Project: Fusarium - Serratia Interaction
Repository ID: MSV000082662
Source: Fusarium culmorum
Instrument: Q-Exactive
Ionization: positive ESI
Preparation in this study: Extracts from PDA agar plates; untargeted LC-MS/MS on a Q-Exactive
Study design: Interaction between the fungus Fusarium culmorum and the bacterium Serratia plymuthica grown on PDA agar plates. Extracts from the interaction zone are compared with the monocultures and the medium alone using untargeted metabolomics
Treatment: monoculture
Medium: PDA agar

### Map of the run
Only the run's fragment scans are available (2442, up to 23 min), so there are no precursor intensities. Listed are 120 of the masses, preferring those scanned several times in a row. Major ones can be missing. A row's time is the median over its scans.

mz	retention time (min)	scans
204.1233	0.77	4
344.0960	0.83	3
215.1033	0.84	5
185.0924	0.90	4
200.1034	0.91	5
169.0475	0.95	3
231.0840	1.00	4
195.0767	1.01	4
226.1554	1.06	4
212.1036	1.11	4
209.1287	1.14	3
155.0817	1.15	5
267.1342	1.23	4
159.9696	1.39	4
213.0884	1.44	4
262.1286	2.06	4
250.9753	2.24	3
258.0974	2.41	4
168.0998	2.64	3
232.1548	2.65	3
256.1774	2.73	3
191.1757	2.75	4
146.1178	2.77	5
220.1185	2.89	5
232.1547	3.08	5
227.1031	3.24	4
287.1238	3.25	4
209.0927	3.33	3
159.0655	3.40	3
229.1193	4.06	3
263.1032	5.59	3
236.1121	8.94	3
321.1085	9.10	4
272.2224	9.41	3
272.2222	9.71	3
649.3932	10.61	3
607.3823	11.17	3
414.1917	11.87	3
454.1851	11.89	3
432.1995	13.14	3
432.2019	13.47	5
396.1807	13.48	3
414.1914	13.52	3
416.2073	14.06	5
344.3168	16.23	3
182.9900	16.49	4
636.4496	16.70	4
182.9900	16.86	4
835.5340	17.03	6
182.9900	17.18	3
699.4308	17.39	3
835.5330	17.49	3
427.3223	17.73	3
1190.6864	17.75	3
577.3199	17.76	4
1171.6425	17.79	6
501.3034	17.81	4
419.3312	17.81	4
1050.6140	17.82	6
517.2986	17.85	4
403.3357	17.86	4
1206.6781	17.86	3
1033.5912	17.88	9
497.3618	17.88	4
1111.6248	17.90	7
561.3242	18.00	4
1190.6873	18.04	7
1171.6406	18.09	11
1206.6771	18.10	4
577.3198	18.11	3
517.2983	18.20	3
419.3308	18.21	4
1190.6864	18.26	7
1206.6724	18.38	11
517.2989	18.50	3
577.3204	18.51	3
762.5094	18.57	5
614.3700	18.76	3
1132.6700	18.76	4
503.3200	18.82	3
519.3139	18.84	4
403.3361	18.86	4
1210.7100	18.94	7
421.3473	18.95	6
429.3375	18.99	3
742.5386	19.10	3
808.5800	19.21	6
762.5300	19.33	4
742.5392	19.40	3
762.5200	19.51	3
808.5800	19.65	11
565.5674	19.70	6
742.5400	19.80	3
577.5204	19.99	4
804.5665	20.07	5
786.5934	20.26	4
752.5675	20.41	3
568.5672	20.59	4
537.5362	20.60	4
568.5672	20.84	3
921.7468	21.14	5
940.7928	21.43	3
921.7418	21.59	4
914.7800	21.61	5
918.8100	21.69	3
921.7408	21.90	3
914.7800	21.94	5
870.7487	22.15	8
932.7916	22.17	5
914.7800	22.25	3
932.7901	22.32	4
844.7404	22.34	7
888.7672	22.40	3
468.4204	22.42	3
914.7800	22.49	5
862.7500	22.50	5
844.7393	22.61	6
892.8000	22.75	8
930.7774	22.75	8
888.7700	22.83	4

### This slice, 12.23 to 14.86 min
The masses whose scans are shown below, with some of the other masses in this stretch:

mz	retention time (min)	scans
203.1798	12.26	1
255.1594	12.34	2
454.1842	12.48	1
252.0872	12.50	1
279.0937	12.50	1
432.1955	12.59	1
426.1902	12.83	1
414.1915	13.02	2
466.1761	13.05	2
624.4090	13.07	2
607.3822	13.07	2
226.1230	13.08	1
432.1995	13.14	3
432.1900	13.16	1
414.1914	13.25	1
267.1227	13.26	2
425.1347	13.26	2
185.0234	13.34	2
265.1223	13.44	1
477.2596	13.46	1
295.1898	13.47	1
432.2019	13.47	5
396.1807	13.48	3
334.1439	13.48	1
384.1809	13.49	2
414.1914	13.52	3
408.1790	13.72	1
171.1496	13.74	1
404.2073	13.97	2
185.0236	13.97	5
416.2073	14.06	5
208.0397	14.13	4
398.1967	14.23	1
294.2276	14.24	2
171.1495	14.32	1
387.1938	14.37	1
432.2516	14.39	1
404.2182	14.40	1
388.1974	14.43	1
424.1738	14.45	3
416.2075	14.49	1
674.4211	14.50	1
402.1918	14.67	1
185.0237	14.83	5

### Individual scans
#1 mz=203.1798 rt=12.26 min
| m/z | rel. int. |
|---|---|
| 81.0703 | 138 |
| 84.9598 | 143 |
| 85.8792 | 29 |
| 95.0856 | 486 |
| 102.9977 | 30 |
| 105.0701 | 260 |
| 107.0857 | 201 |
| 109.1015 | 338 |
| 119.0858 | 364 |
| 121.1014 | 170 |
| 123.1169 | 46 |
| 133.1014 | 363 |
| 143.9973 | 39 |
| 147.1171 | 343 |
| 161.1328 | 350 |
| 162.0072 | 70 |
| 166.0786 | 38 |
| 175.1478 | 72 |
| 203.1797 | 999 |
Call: Composition C15H23+; not identified further.
Fragment ions: 81.0703 C6H9+ loss of C9H14; 95.0856 C7H11+ loss of C8H12; 105.0701 C8H9+ loss of C7H14; 107.0857 C8H11+ loss of C7H12; 109.1015 C8H13+ loss of C7H10; 119.0858 C9H11+ loss of C6H12; 121.1014 C9H13+ loss of C6H10; 123.1169 C9H15+ loss of C6H8; 133.1014 C10H13+ loss of C5H10; 147.1171 C11H15+ loss of C4H8; 161.1328 C12H17+ loss of C3H6; 175.1478 C13H19+ loss of C2H4; 203.1797 C15H23+ (precursor)

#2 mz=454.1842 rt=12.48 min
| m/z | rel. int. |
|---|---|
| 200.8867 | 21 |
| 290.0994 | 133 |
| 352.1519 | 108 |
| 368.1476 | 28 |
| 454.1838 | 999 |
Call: Ion formula probably C23H29NNaO7+.
Fragment ions: 290.0994 C13H17NNaO5+ loss of C10H12O2; 352.1519 C19H23NNaO4+ loss of C4H6O3; 368.1476 C19H23NNaO5+ loss of C4H6O2; 454.1838 C23H29NNaO7+ (precursor)

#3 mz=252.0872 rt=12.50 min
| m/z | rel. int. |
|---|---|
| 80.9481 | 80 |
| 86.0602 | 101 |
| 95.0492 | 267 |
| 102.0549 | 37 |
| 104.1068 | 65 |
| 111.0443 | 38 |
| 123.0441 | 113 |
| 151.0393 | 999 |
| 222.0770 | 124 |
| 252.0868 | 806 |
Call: Composition C12H14NO5+; not identified further.
Fragment ions: 86.0602 C4H8NO+ loss of C8H6O4; 95.0492 C6H7O+ loss of C6H7NO4; 123.0441 C7H7O2+ loss of C5H7NO3; 151.0393 C8H7O3+ loss of C4H7NO2; 222.0770 C11H12NO4+ loss of CH2O; 252.0868 C12H14NO5+ (precursor)

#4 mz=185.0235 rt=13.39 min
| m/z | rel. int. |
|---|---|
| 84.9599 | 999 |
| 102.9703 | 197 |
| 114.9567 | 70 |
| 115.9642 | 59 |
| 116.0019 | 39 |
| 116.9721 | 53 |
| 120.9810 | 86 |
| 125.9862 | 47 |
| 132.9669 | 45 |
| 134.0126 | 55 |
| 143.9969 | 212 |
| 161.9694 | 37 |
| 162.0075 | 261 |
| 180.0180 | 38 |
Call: Probably not a sample metabolite as such: calcium adduct ion, CaC5H9N2O3+.

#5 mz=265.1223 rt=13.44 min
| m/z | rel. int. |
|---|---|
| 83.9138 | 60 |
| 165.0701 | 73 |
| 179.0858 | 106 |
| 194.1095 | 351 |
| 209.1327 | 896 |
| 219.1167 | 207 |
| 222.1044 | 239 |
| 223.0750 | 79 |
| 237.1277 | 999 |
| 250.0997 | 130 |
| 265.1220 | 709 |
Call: Composition C18H17O2+; not identified further. May be an in-source fragment.
Fragment ions: 165.0701 C13H9+ loss of C5H8O2; 179.0858 C14H11+ loss of C4H6O2; 194.1095 C15H14+•; 209.1327 C16H17+ loss of C2O2; 219.1167 C17H15+ loss of CH2O2; 222.1044 C16H14O+•; 223.0750 C15H11O2+ loss of C3H6; 237.1277 C17H17O+ loss of CO; 250.0997 C17H14O2+•; 265.1220 C18H17O2+ (precursor)

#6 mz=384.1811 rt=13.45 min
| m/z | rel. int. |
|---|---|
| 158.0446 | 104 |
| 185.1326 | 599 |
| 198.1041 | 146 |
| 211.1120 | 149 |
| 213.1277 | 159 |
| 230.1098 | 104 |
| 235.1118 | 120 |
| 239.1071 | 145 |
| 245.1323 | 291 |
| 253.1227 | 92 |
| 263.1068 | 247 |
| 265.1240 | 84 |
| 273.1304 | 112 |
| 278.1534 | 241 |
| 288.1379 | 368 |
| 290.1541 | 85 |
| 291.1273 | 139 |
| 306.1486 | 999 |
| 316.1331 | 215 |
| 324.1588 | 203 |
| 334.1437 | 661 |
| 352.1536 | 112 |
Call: Composition C22H26NO5+; not identified further.
Fragment ions: 158.0446 C6H8NO4+; 185.1326 C14H17+ loss of C8H9NO5; 198.1041 C14H14O+•; 211.1120 C15H15O+ loss of C7H11NO4; 213.1277 C15H17O+ loss of C7H9NO4; 230.1098 C18H14+•; 235.1118 C17H15O+ loss of C5H11NO4; 239.1071 C16H15O2+ loss of C6H11NO3; 245.1323 C19H17+ loss of C3H9NO5; 253.1227 C17H17O2+ loss of C5H9NO3; 263.1068 C18H15O2+ loss of C4H11NO3; 278.1534 C19H20NO+ loss of C3H6O4; 288.1379 C20H18NO+; 290.1541 C20H20NO+ loss of C2H6O4; 306.1486 C20H20NO2+ loss of C2H6O3; 316.1331 C21H18NO2+; 324.1588 C20H22NO3+ loss of C2H4O2; 334.1437 C21H20NO3+; 352.1536 C21H22NO4+ loss of CH4O

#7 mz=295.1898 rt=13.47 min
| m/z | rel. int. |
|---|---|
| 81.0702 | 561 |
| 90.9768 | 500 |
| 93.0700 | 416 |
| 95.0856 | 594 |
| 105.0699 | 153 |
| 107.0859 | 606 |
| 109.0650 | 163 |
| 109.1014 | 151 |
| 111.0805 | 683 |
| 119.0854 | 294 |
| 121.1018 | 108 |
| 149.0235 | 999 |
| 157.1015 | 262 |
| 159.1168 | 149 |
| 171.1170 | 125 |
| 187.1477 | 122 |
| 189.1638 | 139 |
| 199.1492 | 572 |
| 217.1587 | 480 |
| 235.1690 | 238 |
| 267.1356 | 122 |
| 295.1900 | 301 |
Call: Ion C17H27O4+, likely [M+H]+ of C17H26O4; structure open.
Fragment ions: 81.0702 C6H9+; 93.0700 C7H9+; 95.0856 C7H11+; 105.0699 C8H9+ loss of C9H18O4; 107.0859 C8H11+ loss of C9H16O4; 109.0650 C7H9O+ loss of C10H18O3; 109.1014 C8H13+ loss of C9H14O4; 111.0805 C7H11O+ loss of C10H16O3; 119.0854 C9H11+ loss of C8H16O4; 121.1018 C9H13+ loss of C8H14O4; 149.0235 C8H5O3+; 157.1015 C12H13+; 159.1168 C12H15+ loss of C5H12O4; 187.1477 C14H19+ loss of C3H8O4; 189.1638 C14H21+ loss of C3H6O4; 199.1492 C15H19+; 217.1587 C15H21O+ loss of C2H6O3; 235.1690 C15H23O2+ loss of C2H4O2; 295.1900 C17H27O4+ (precursor)
Chance of each structure for C17H26O4 [M+H]+: 2-deoxy-11-epi-12-acetyl-3 alpha-hydroxysambucoin, CC(=O)OC12COC3C=C(C)CCC3(C)C1(C)CC(O)C2: 0.24; something else: 0.76

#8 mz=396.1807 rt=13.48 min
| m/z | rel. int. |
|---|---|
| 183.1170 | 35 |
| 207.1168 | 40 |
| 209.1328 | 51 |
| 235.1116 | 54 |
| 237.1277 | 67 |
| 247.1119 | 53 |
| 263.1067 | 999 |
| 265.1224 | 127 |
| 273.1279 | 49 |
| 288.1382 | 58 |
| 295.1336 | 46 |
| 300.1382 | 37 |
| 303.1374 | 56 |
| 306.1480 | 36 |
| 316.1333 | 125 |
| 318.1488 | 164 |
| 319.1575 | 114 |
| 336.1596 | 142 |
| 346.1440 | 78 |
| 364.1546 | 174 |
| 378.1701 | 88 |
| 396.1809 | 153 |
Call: Composition C23H26NO5+; not identified further.
Fragment ions: 209.1328 C16H17+ loss of C7H9NO5; 235.1116 C17H15O+ loss of C6H11NO4; 237.1277 C17H17O+ loss of C6H9NO4; 247.1119 C18H15O+ loss of C5H11NO4; 263.1067 C18H15O2+ loss of C5H11NO3; 265.1224 C18H17O2+ loss of C5H9NO3; 273.1279 C20H17O+ loss of C3H9NO4; 288.1382 C20H18NO+ loss of C3H8O4; 295.1336 C19H19O3+ loss of C4H7NO2; 303.1374 C21H19O2+ loss of C2H7NO3; 316.1333 C21H18NO2+; 318.1488 C21H20NO2+ loss of C2H6O3; 319.1575 C21H21NO2+•; 336.1596 C21H22NO3+ loss of C2H4O2; 346.1440 C22H20NO3+; 364.1546 C22H22NO4+ loss of CH4O; 378.1701 C23H24NO4+ loss of H2O; 396.1809 C23H26NO5+ (precursor)

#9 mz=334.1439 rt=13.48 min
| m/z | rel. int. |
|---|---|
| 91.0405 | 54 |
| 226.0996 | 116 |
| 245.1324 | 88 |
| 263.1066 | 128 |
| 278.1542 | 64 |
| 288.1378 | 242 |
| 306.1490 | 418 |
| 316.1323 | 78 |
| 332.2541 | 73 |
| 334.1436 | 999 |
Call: Ion formula probably C21H20NO3+.
Fragment ions: 226.0996 C15H14O2+•; 245.1324 C19H17+ loss of C2H3NO3; 263.1066 C18H15O2+ loss of C3H5NO; 278.1542 C19H20NO+ loss of C2O2; 288.1378 C20H18NO+ loss of CH2O2; 306.1490 C20H20NO2+ loss of CO; 316.1323 C21H18NO2+ loss of H2O; 334.1436 C21H20NO3+ (precursor)

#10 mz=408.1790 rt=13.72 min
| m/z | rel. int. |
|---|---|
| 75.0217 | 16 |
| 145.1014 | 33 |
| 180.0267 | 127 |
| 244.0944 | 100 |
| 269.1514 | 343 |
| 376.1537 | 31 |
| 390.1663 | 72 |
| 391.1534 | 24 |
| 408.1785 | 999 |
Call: Ion C22H27NNaO5+, likely [M+Na]+ of C22H27NO5; structure open.
Fragment ions: 145.1014 C11H13+; 180.0267 C6H7NNaO4+; 244.0944 C12H15NNaO3+ loss of C10H12O2; 269.1514 C16H22NaO2+ loss of C6H5NO3; 376.1537 C21H23NNaO4+ loss of CH4O; 390.1663 C22H25NNaO4+ loss of H2O; 391.1534 C22H24NaO5+ loss of NH3; 408.1785 C22H27NNaO5+ (precursor)

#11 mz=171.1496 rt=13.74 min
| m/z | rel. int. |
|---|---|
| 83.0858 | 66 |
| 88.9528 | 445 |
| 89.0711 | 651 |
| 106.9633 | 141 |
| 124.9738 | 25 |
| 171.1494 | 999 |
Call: Ion C9H19N2O+, likely [M+H]+ of C9H18N2O; structure open.
Fragment ions: 83.0858 C6H11+ loss of C3H8N2O; 89.0711 C3H9N2O+ loss of C6H10; 171.1494 C9H19N2O+ (precursor)

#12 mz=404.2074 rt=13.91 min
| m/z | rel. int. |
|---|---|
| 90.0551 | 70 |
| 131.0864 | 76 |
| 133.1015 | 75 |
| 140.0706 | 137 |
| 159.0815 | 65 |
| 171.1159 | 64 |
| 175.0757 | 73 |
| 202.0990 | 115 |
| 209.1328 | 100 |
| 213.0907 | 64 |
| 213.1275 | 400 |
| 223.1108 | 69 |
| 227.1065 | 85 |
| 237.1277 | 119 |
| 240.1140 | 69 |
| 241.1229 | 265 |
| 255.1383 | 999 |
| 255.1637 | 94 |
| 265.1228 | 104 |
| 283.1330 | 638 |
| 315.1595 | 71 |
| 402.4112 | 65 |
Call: Ion C22H30NO6+, likely [M+H]+ of C22H29NO6; structure open.
Fragment ions: 90.0551 C3H8NO2+; 131.0864 C10H11+; 133.1015 C10H13+; 140.0706 C7H10NO2+; 159.0815 C11H11O+; 175.0757 C11H11O2+; 202.0990 C13H14O2+•; 209.1328 C16H17+ loss of C6H13NO6; 213.0907 C14H13O2+ loss of C8H17NO4; 213.1275 C15H17O+ loss of C7H13NO5; 223.1108 C16H15O+ loss of C6H15NO5; 227.1065 C15H15O2+ loss of C7H15NO4; 237.1277 C17H17O+ loss of C5H13NO5; 241.1229 C16H17O2+ loss of C6H13NO4; 255.1383 C17H19O2+ loss of C5H11NO4; 283.1330 C18H19O3+ loss of C4H11NO3; 315.1595 C19H23O4+ loss of C3H7NO2

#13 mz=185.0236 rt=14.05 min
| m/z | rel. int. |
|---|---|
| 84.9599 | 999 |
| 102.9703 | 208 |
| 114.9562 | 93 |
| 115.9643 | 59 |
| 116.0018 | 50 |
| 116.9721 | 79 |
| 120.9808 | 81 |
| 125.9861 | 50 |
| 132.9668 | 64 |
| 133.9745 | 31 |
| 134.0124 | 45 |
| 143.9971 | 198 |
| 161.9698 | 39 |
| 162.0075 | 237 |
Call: Probably not a sample metabolite as such: calcium adduct ion, CaC5H9N2O3+.

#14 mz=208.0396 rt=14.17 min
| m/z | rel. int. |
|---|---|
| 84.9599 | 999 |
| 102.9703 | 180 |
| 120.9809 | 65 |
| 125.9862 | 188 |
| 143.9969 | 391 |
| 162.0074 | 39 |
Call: Probably not a sample metabolite as such: calcium adduct ion, CaC7H10N3O2+.

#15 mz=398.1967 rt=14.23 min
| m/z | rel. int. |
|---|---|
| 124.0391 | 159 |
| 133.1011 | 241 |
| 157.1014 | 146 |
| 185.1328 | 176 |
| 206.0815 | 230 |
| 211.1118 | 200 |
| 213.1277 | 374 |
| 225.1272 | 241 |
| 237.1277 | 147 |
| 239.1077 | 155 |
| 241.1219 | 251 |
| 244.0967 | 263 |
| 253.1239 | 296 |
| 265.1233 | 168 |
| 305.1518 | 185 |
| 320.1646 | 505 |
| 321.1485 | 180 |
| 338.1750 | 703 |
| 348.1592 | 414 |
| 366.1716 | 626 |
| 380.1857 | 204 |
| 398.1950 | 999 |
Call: Composition C23H28NO5+; not identified further.
Fragment ions: 124.0391 C6H6NO2+; 133.1011 C10H13+; 157.1014 C12H13+; 185.1328 C14H17+; 206.0815 C11H12NO3+ loss of C12H16O2; 211.1118 C15H15O+ loss of C8H13NO4; 213.1277 C15H17O+ loss of C8H11NO4; 225.1272 C16H17O+ loss of C7H11NO4; 237.1277 C17H17O+ loss of C6H11NO4; 239.1077 C16H15O2+ loss of C7H13NO3; 241.1219 C16H17O2+ loss of C7H11NO3; 244.0967 C14H14NO3+ loss of C9H14O2; 253.1239 C17H17O2+ loss of C6H11NO3; 265.1233 C18H17O2+ loss of C5H11NO3; 320.1646 C21H22NO2+ loss of C2H6O3; 321.1485 C21H21O3+ loss of C2H7NO2; 338.1750 C21H24NO3+ loss of C2H4O2; 348.1592 C22H22NO3+; 366.1716 C22H24NO4+ loss of CH4O; 380.1857 C23H26NO4+ loss of H2O; 398.1950 C23H28NO5+ (precursor)

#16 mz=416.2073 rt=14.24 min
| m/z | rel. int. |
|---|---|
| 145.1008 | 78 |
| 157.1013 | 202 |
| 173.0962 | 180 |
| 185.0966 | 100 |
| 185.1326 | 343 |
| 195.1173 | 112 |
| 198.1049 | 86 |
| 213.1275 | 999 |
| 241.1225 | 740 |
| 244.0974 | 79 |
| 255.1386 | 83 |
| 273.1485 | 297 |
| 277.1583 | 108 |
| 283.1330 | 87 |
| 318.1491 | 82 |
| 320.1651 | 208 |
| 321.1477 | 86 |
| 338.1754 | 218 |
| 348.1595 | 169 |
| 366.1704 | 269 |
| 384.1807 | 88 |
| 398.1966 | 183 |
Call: [M+H]+ of C23H29NO6; a weak lead is CC=C(C=C(C)C=C(C)C=CC=C(C)C(=O)C1C(=O)NC2(O)CCOC12)C(=O)OC or something close to it. Likely class: Prenol lipids.
Fragment ions: 145.1008 C11H13+; 157.1013 C12H13+; 173.0962 C12H13O+; 185.0966 C13H13O+; 185.1326 C14H17+; 195.1173 C15H15+; 213.1275 C15H17O+; 241.1225 C16H17O2+ loss of C7H13NO4; 244.0974 C14H14NO3+ loss of C9H16O3; 255.1386 C17H19O2+ loss of C6H11NO4; 273.1485 C17H21O3+ loss of C6H9NO3; 277.1583 C20H21O+ loss of C3H9NO5; 283.1330 C18H19O3+ loss of C5H11NO3; 318.1491 C21H20NO2+; 320.1651 C21H22NO2+; 321.1477 C21H21O3+; 338.1754 C21H24NO3+ loss of C2H6O3; 348.1595 C22H22NO3+; 366.1704 C22H24NO4+; 384.1807 C22H26NO5+ loss of CH4O; 398.1966 C23H28NO5+ loss of H2O
Chance of each structure for C23H29NO6 [M+H]+: CC=C(C=C(C)C=C(C)C=CC=C(C)C(=O)C1C(=O)NC2(O)CCOC12)C(=O)OC: 0.35; something else: 0.65

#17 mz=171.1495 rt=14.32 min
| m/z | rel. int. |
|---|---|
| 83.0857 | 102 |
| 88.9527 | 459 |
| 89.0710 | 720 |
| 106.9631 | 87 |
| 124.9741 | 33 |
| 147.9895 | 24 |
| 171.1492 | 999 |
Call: Ion C9H19N2O+, likely [M+H]+ of C9H18N2O; structure open.
Fragment ions: 83.0857 C6H11+ loss of C3H8N2O; 89.0710 C3H9N2O+ loss of C6H10; 171.1492 C9H19N2O+ (precursor)

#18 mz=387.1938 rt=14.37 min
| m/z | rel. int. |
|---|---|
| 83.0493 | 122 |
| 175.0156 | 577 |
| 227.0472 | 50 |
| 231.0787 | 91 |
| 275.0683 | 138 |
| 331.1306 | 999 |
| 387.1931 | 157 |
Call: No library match. Candidate ion formulas, none certain: C19H32O6P+, score 0.51. If right, neutral C19H31O6P, [M+H]+. Under C19H32O6P+: fragment formulas: 331.1306 C15H24O6P+, 275.0683 C11H16O6P+, 231.0787 C10H16O4P+, 227.0472 C10H12O4P+, 175.0156 C6H8O4P+, 83.0493 C5H7O+. Mass differences fit C4H8 to 331.1306.

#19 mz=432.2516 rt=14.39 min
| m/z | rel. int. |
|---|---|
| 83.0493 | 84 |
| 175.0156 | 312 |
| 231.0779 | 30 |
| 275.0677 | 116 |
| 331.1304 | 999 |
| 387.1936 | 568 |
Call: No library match. Candidate ion formulas, none certain: C21H39NO6P+, score 0.55. If right, neutral C21H38NO6P, [M+H]+. Under C21H39NO6P+: assigned product ions: 387.1936 C19H32O6P+, 331.1304 C15H24O6P+, 275.0677 C11H16O6P+, 175.0156 C6H8O4P+, 83.0493 C5H7O+. Mass differences fit C2H7N to 387.1936.

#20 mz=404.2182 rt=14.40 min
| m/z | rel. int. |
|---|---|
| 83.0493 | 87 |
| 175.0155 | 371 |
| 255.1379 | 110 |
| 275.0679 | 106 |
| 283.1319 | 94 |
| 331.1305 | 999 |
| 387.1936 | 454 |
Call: Reads as metal adduct ion.

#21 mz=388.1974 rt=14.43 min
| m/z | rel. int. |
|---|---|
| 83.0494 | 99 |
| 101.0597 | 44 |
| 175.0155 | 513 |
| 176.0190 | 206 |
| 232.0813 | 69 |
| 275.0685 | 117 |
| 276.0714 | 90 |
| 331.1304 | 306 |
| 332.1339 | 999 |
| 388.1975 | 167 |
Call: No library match. No formula scored well. Mass differences fit C4H8 to 332.1339. Small ions: 83.0494 C5H7O+.

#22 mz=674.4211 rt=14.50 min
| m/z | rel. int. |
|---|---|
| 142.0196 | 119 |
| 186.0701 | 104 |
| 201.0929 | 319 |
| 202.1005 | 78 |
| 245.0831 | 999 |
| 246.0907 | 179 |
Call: Ion formula probably C32H57N7NaO7+. This ion alone may not settle the call.
Fragment ions: 246.0907 C17H12NO+

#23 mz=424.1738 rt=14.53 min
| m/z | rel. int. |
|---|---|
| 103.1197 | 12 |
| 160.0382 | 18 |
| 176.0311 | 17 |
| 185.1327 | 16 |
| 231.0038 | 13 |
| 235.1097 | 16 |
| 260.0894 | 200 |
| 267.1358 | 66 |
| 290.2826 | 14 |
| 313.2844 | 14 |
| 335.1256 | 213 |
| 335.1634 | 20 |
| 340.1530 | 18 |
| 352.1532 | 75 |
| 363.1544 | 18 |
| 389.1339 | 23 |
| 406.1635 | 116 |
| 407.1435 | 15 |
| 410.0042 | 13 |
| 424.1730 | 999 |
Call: Ion C22H27NNaO6+, likely [M+Na]+ of C22H27NO6; structure open.
Fragment ions: 176.0311 C7H7NNaO3+; 185.1327 C14H17+; 235.1097 C15H16NaO+ loss of C7H11NO5; 260.0894 C12H15NNaO4+ loss of C10H12O2; 267.1358 C16H20NaO2+ loss of C6H7NO4; 335.1256 C19H20NaO4+ loss of C3H7NO2; 406.1635 C22H25NNaO5+ loss of H2O; 424.1730 C22H27NNaO6+ (precursor)

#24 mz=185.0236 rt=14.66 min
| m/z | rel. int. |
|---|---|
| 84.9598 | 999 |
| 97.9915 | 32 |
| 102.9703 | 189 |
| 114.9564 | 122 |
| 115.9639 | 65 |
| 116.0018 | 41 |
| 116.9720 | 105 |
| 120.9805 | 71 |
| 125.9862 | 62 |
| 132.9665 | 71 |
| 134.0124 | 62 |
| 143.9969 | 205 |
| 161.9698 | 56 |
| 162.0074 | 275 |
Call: Probably not a sample metabolite as such: calcium adduct ion, CaC5H9N2O3+.

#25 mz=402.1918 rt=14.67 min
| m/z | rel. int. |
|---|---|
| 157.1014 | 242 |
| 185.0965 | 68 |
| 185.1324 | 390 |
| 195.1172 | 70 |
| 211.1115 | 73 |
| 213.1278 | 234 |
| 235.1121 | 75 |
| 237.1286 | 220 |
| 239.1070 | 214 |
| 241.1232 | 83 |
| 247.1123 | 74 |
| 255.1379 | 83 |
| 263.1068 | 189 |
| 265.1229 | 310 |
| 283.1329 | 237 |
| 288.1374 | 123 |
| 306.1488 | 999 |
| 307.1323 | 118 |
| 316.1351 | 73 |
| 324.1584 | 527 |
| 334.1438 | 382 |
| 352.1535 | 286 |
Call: Ion C22H28NO6+, likely [M+H]+ of C22H27NO6; structure open.
Fragment ions: 157.1014 C12H13+; 185.0965 C13H13O+; 185.1324 C14H17+; 195.1172 C15H15+; 211.1115 C15H15O+ loss of C7H13NO5; 213.1278 C15H17O+ loss of C7H11NO5; 235.1121 C17H15O+ loss of C5H13NO5; 237.1286 C17H17O+ loss of C5H11NO5; 239.1070 C16H15O2+ loss of C6H13NO4; 241.1232 C16H17O2+ loss of C6H11NO4; 255.1379 C17H19O2+ loss of C5H9NO4; 265.1229 C18H17O2+ loss of C4H11NO4; 283.1329 C18H19O3+ loss of C4H9NO3; 288.1374 C20H18NO+; 306.1488 C20H20NO2+; 307.1323 C20H19O3+; 316.1351 C21H18NO2+; 324.1584 C20H22NO3+ loss of C2H6O3; 334.1438 C21H20NO3+; 352.1535 C21H22NO4+

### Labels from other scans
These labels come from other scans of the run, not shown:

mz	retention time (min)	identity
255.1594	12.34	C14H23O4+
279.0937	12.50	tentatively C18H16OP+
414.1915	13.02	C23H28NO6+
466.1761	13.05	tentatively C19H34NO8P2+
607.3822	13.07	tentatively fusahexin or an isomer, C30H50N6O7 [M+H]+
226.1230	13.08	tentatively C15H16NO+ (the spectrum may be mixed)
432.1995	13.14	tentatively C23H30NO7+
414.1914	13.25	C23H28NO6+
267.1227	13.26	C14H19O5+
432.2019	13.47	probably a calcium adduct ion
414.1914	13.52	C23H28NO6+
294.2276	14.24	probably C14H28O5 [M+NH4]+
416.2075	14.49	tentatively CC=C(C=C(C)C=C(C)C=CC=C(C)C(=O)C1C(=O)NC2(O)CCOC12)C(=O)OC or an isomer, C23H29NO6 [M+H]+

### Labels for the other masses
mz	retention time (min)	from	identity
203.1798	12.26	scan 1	C15H23+
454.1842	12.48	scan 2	tentatively C23H29NNaO7+
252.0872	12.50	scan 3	C12H14NO5+
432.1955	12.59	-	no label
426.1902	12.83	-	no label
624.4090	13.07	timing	probably [M+NH4]+ of the molecule that gives 607.3822 (tentatively fusahexin or an isomer)
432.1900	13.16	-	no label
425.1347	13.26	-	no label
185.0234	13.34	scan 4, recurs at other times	probably a calcium adduct ion (perhaps background, or a peak's tail)
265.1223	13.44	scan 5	C18H17O2+
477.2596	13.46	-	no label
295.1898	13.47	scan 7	probably C17H26O4 [M+H]+
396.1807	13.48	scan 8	C23H26NO5+
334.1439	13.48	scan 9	tentatively C21H20NO3+
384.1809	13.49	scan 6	C22H26NO5+
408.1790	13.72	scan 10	probably C22H27NO5 [M+Na]+
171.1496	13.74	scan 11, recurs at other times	probably C9H18N2O [M+H]+ (perhaps background, or a peak's tail)
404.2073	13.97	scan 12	probably C22H29NO6 [M+H]+
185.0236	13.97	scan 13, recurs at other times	probably a calcium adduct ion (perhaps background, or a peak's tail)
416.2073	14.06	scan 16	tentatively CC=C(C=C(C)C=C(C)C=CC=C(C)C(=O)C1C(=O)NC2(O)CCOC12)C(=O)OC or an isomer, C23H29NO6 [M+H]+
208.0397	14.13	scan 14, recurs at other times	probably a calcium adduct ion (perhaps background, or a peak's tail)
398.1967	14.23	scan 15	C23H28NO5+
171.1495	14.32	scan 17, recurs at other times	probably C9H18N2O [M+H]+ (perhaps background, or a peak's tail)
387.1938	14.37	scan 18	no label
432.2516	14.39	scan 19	no label
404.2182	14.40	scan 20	probably a metal adduct ion
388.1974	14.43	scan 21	no label
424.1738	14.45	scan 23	probably C22H27NO6 [M+Na]+
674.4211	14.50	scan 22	tentatively C32H57N7NaO7+
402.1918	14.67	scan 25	probably C22H27NO6 [M+H]+
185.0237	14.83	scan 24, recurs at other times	probably a calcium adduct ion (perhaps background, or a peak's tail)

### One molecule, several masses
- At 13.07 min, 2 masses probably come from one molecule, tentatively fusahexin or an isomer (C30H50N6O7): 607.3822 [M+H]+ and 624.4090 [M+NH4]+.